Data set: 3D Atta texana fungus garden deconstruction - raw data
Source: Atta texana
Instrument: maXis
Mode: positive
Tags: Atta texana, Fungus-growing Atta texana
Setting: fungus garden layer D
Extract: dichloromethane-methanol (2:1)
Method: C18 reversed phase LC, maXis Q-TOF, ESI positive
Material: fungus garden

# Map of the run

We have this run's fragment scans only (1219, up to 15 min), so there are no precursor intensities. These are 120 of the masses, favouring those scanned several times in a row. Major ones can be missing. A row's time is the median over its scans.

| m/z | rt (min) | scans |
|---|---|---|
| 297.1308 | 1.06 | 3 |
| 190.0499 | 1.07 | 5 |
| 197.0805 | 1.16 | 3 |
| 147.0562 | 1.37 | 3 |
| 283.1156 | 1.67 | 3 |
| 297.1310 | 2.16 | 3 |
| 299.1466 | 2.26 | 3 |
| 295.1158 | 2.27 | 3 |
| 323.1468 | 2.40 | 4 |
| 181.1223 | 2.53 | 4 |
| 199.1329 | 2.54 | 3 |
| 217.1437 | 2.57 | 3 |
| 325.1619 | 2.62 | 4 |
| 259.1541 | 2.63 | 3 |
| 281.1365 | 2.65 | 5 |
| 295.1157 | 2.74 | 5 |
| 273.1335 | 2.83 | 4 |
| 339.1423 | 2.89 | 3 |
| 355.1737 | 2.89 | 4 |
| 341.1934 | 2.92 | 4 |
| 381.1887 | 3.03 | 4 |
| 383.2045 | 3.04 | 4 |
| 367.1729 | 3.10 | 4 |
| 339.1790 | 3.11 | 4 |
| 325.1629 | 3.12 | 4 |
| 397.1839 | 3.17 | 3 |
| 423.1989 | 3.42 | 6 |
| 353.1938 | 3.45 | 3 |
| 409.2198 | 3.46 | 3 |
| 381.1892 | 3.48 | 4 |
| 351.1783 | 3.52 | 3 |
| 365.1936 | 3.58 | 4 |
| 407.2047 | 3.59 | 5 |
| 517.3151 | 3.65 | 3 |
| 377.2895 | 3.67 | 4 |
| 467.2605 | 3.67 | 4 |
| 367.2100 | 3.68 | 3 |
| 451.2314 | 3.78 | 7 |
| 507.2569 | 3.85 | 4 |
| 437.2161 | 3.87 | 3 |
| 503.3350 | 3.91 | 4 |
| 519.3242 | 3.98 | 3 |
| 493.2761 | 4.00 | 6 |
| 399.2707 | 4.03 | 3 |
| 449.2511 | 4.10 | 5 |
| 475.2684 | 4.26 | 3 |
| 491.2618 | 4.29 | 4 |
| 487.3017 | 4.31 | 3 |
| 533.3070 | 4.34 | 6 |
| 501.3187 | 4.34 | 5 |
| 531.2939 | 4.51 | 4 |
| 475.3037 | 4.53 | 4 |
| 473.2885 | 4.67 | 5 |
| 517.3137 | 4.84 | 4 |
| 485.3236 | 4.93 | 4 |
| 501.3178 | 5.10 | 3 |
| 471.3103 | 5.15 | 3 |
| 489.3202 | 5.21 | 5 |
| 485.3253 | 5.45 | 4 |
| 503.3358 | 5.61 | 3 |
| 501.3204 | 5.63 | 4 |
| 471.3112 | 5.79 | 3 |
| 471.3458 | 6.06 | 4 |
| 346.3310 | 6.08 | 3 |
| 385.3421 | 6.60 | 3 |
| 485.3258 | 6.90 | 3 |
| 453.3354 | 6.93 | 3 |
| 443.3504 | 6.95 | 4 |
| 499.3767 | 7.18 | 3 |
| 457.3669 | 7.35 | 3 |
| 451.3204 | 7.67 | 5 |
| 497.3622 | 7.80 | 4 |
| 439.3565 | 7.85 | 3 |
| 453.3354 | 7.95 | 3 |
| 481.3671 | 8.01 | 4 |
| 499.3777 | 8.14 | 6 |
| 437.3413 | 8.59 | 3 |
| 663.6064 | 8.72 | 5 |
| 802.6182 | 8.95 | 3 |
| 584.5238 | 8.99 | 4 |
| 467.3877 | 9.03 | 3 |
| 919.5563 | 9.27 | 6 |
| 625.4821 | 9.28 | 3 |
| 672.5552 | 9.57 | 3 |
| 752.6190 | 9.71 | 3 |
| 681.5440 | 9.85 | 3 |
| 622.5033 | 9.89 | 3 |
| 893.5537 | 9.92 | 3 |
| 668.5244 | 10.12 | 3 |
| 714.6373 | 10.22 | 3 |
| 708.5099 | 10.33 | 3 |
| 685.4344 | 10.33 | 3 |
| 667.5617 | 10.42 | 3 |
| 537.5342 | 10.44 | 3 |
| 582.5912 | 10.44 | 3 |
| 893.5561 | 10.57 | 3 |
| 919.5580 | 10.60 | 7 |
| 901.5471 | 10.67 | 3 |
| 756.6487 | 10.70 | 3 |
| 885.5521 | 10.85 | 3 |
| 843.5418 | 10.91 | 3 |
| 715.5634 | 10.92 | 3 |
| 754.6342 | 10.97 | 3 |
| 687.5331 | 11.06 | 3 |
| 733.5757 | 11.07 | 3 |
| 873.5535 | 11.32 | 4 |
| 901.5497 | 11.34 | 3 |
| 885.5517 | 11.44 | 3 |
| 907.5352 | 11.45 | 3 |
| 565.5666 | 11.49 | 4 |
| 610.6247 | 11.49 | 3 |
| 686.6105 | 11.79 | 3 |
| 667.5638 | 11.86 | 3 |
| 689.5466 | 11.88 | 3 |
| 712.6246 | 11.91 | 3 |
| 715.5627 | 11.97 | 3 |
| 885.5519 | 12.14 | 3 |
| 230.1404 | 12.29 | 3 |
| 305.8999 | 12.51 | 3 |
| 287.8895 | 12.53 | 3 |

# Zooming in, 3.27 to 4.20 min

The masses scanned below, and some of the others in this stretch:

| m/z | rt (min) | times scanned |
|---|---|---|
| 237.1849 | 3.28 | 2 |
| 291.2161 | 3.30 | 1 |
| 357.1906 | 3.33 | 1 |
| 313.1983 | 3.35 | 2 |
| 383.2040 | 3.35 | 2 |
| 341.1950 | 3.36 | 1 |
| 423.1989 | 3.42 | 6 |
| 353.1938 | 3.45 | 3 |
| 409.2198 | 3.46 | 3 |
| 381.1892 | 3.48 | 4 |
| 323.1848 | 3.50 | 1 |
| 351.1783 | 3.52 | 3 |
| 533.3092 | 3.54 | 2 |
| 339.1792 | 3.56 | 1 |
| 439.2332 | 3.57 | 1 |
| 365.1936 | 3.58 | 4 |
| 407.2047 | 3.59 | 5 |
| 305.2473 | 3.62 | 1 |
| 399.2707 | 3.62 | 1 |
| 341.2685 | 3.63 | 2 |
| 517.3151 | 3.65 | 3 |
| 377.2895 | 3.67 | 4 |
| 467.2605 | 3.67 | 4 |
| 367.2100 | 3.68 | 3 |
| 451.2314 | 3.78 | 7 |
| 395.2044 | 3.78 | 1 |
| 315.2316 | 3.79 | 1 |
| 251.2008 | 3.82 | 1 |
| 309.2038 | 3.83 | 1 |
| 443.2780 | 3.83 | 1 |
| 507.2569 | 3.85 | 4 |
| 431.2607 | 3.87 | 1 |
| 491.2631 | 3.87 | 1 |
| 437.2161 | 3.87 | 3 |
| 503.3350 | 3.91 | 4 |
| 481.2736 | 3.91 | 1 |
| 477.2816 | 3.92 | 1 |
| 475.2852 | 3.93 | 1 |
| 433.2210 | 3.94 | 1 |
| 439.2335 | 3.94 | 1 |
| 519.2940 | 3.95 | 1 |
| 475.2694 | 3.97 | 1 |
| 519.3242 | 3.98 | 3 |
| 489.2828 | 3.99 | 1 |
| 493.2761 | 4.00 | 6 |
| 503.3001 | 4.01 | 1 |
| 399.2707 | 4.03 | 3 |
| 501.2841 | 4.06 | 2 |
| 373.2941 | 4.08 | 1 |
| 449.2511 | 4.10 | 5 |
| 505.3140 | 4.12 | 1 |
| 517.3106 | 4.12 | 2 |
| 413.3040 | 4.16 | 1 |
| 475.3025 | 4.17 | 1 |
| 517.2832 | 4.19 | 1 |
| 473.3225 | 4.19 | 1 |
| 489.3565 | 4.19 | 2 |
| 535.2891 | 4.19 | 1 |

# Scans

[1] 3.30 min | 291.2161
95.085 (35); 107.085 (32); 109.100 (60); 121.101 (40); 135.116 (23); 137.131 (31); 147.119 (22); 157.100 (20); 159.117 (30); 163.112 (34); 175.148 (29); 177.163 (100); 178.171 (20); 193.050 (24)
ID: C15H31O5+; most likely C15H30O5 as [M+H]+. No structure assigned.

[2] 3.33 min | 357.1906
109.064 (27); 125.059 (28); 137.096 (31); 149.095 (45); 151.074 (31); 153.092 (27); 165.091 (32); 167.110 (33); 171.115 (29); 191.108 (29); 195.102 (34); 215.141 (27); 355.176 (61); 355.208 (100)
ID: Ion formula probably C18H29O7+. This spectrum alone may not be enough to confirm it.

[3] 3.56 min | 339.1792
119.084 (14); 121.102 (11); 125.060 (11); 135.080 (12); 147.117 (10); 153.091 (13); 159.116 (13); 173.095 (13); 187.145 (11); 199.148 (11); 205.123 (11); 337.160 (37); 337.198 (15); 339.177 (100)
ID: Mass differences fit C6H12O6 to 159.116. Low-mass fragments fit 159.116 C12H15+, 125.060 C7H9O2+. No formula scored well. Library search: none.

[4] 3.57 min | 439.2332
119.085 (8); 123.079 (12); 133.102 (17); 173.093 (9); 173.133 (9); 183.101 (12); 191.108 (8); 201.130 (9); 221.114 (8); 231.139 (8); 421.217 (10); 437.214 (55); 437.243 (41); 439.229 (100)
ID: Low-mass fragments fit 173.133 C13H17+, 119.085 C9H11+. No formula scored well. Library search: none.

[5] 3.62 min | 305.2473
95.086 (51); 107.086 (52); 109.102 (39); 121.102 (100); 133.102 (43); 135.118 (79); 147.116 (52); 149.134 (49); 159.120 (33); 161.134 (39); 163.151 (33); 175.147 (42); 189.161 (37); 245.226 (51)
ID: Mass differences fit C2H4O2 to 245.226. Ion formula C20H33O2+; adduct and structure open.

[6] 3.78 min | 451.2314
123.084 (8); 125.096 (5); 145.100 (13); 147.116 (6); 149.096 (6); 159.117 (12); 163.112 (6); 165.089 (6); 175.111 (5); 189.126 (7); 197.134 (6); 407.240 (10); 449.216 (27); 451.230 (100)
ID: Ion formula probably C24H35O8+.

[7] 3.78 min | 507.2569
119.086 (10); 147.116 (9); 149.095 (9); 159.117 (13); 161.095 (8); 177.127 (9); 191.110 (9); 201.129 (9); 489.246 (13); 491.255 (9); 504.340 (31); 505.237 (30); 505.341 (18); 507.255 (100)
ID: Mass differences fit H2O to 489.246. Ion formula probably C27H39O9+. This scan alone may not settle the call.

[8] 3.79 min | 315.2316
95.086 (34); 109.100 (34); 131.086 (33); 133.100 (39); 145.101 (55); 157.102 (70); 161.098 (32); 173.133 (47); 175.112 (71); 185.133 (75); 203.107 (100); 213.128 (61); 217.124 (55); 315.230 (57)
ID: Ion formula C21H31O2+; adduct and structure open.

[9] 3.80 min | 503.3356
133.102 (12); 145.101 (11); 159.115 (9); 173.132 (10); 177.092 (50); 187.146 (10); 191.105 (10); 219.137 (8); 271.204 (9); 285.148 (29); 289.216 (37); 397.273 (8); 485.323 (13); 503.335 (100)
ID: Ion formula C30H47O6+; adduct and structure open. This scan alone may not settle the call.

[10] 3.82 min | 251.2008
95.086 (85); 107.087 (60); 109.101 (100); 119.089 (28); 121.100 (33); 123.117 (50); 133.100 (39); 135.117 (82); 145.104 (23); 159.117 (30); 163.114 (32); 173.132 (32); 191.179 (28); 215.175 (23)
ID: Ion formula C16H27O2+; adduct and structure open.
Possible structures for C16H26O2 [M+H]+ (probability): Sclareolide, CC1(C)CCCC2(C)C1CCC1(C)OC(=O)CC12 (23%); Cupreal, CC1C2CC(C)(C)CC2C2(C)CC2(C=O)C1CO (4%); something else (73%)

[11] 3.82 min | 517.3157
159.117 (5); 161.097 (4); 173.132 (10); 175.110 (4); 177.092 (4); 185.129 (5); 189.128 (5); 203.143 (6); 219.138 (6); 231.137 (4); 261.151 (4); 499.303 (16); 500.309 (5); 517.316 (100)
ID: Ion formula C30H45O7+; adduct and structure open.

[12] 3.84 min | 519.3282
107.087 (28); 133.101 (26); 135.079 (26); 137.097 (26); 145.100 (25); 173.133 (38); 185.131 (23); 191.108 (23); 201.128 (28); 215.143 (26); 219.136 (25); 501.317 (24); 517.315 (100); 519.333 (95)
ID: Mass differences fit H2O to 501.317. Low-mass fragments fit 137.097 C9H13O+. No formula scored well. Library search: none.

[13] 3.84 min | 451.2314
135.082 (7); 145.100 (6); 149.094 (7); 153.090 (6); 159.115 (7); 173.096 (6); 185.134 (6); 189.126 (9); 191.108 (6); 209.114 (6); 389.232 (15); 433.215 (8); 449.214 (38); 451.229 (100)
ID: Ion formula C22H36NaO8+; adduct and structure open. This scan alone may not settle the call.

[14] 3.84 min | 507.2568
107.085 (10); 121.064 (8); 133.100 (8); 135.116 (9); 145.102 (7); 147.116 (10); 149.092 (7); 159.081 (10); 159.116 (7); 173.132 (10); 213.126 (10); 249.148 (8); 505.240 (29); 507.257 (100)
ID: Ion formula probably C27H39O9+.

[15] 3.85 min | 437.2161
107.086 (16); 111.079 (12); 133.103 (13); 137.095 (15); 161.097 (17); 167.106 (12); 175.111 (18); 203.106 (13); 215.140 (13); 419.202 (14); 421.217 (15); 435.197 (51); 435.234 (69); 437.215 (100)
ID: Ion formula probably C23H33O8+.

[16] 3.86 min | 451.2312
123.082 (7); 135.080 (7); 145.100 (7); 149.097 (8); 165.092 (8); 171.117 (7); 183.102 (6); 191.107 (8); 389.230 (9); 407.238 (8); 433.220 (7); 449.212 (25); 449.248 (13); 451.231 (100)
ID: Mass differences fit H2O to 433.220. Ion formula probably C24H35O8+.

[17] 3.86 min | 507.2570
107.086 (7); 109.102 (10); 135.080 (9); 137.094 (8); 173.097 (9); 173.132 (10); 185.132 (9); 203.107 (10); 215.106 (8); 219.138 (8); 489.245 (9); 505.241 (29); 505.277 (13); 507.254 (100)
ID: Mass differences fit H2O to 489.245. Low-mass fragments fit 173.132 C13H17+, 135.080 C9H11O+, 109.102 C8H13+, 107.086 C8H11+. No formula scored well. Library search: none.

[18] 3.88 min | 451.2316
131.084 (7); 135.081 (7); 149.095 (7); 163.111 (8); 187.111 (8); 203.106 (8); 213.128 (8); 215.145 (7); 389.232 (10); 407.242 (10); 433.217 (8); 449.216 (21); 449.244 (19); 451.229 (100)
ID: Mass differences fit CO2 to 407.242. Ion formula probably C24H35O8+.
Possible structures for C24H34O8 [M+H]+ (probability): CC(=O)OCC1(C)C(O)CCC2(C)C(CC=C3C(=O)OCC3OC(C)=O)C3(CCC12)CO3 (18%); CC(=O)OC1COC(=O)C1=CCC1C2(CCC3C(C)(CO)C(OC(C)=O)CCC13C)CO2 (16%); CC(=O)OCC1(C)C(OC(C)=O)CCC2(C)C(CC=C3C(=O)OCC3O)C3(CCC12)CO3 (5%); something else (61%)

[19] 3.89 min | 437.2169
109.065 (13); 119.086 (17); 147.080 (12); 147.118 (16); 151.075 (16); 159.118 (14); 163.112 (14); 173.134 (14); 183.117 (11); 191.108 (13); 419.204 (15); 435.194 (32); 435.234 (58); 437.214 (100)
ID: Ion formula probably C23H33O8+.

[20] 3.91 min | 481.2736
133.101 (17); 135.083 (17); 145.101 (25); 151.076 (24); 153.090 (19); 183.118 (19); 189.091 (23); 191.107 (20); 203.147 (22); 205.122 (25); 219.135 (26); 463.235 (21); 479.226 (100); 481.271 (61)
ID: No formula scored well. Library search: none.

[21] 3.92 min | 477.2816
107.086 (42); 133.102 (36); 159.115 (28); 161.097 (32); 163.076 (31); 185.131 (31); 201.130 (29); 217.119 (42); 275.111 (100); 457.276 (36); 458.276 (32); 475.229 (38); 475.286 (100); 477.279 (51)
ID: Ion formula probably C25H42NaO7+.

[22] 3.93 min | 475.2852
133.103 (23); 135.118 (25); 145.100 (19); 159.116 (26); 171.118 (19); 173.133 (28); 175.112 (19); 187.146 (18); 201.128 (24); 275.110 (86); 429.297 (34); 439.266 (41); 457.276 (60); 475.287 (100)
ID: Mass differences fit H2O to 457.276, 2 H2O to 439.266. Low-mass fragments fit 173.133 C13H17+, 159.116 C12H15+. No formula scored well. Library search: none.

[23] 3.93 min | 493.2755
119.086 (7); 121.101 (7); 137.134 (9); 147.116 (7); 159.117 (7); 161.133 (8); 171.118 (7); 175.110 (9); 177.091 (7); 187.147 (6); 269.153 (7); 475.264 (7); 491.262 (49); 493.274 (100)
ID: Mass differences fit H2O to 475.264. Ion formula probably C25H42NaO8+.

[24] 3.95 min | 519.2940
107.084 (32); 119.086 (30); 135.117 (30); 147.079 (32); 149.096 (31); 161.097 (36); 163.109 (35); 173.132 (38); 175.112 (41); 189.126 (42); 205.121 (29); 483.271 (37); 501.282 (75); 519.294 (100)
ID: Mass differences fit H2O to 501.282, 2 H2O to 483.271. Ion formula probably C29H43O8+.

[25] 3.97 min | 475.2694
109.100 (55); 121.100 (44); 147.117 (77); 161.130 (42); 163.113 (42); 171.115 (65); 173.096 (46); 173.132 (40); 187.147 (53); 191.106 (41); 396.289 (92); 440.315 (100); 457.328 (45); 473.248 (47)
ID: Ion formula probably C27H39O7+.

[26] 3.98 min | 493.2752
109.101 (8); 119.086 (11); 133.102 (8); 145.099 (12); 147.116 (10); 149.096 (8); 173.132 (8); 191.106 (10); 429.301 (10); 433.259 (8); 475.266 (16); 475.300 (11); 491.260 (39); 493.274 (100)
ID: Mass differences fit H2O to 475.266. Ion formula probably C25H42NaO8+. This scan alone may not settle the call.

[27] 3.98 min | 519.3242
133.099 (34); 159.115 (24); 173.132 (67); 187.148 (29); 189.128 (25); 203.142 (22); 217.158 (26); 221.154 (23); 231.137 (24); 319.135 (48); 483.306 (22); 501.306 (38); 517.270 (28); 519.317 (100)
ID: Low-mass fragments fit 173.132 C13H17+. No formula scored well. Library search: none.

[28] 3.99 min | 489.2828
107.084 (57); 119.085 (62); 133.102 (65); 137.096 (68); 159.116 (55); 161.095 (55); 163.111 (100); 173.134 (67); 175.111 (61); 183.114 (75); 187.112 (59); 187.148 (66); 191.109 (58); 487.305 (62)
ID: Ion formula C28H41O7+; adduct and structure open. This scan alone may not settle the call.

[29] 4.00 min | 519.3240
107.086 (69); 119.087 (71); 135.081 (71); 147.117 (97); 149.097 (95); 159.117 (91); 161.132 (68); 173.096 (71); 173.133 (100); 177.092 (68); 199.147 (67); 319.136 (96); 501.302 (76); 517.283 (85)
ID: Ion formula probably C29H47N2O4S+. This scan alone may not settle the call.

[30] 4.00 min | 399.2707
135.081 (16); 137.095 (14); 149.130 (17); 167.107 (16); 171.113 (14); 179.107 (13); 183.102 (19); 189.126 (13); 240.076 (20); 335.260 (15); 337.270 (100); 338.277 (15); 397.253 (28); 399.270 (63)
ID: Ion formula probably C20H40NaO6+. This scan alone may not settle the call.

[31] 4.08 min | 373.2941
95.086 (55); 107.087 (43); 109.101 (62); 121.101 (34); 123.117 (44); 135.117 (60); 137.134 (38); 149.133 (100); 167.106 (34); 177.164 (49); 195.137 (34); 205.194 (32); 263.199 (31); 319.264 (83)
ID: C21H41O5+; most likely C21H40O5 as [M+H]+. No structure assigned.

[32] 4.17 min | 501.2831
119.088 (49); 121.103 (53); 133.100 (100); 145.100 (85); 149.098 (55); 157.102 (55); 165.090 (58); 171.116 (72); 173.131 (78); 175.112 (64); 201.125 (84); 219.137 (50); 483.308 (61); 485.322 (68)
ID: Ion formula probably C29H41O7+.

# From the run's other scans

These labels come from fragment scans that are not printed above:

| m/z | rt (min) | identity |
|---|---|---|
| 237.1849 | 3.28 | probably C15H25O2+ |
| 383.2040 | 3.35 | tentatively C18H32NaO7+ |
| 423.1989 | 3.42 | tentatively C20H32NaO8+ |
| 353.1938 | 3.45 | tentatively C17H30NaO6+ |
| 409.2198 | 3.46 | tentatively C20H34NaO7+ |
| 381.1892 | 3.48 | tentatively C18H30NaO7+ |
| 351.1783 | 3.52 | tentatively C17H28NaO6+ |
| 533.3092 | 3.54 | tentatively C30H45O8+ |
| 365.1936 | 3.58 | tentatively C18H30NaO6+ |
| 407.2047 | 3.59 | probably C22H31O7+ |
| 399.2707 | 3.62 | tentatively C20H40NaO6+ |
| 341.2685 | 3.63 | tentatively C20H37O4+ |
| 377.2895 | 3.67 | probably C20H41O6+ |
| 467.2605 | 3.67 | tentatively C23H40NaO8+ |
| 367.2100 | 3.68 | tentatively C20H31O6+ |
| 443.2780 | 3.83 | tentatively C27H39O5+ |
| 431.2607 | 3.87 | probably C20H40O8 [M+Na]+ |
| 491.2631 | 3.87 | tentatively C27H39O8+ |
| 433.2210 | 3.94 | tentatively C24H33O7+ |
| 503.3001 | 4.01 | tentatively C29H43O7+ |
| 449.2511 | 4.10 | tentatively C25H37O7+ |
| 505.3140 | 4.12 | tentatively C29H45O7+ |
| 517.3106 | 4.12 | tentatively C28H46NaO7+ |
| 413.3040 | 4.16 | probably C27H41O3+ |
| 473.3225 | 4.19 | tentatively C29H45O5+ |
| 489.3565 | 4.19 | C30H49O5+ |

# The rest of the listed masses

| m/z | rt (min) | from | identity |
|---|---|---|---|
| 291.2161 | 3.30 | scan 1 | probably C15H30O5 [M+H]+ |
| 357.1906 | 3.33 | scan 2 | tentatively C18H29O7+ |
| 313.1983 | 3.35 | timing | probably [M+Na]+ of the molecule that gives 291.2161 (C15H30O5) |
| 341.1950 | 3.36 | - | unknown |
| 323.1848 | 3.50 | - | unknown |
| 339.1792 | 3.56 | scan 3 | unknown |
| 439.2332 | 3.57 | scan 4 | unknown |
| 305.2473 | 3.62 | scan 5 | probably C20H33O2+ |
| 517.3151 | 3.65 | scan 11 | C30H45O7+ |
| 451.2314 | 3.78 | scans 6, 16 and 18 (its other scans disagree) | tentatively C24H35O8+ |
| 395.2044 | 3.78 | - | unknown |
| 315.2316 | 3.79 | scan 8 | C21H31O2+ |
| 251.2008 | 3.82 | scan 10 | C16H27O2+ |
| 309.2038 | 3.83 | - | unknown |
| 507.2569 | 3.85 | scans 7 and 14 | tentatively C27H39O9+ |
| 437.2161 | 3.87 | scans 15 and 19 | tentatively C23H33O8+ |
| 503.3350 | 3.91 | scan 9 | probably C30H47O6+ |
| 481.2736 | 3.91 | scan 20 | unknown |
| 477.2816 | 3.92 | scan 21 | tentatively C25H42NaO7+ |
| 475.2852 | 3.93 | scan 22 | unknown |
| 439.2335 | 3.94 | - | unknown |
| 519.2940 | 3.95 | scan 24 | tentatively C29H43O8+ |
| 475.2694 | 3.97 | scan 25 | tentatively C27H39O7+ |
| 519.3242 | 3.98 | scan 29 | tentatively C29H47N2O4S+ |
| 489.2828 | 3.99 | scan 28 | probably C28H41O7+ |
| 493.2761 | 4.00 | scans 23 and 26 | tentatively C25H42NaO8+ |
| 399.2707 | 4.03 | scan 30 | tentatively C20H40NaO6+ |
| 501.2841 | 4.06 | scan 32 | tentatively C29H41O7+ |
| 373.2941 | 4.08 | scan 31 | probably C21H40O5 [M+H]+ |
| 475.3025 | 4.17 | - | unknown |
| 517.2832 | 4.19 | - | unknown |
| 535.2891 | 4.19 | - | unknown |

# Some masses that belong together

- At 3.30 min, 2 masses probably come from one molecule, C15H30O5: 291.2161 [M+H]+ and 313.1983 [M+Na]+.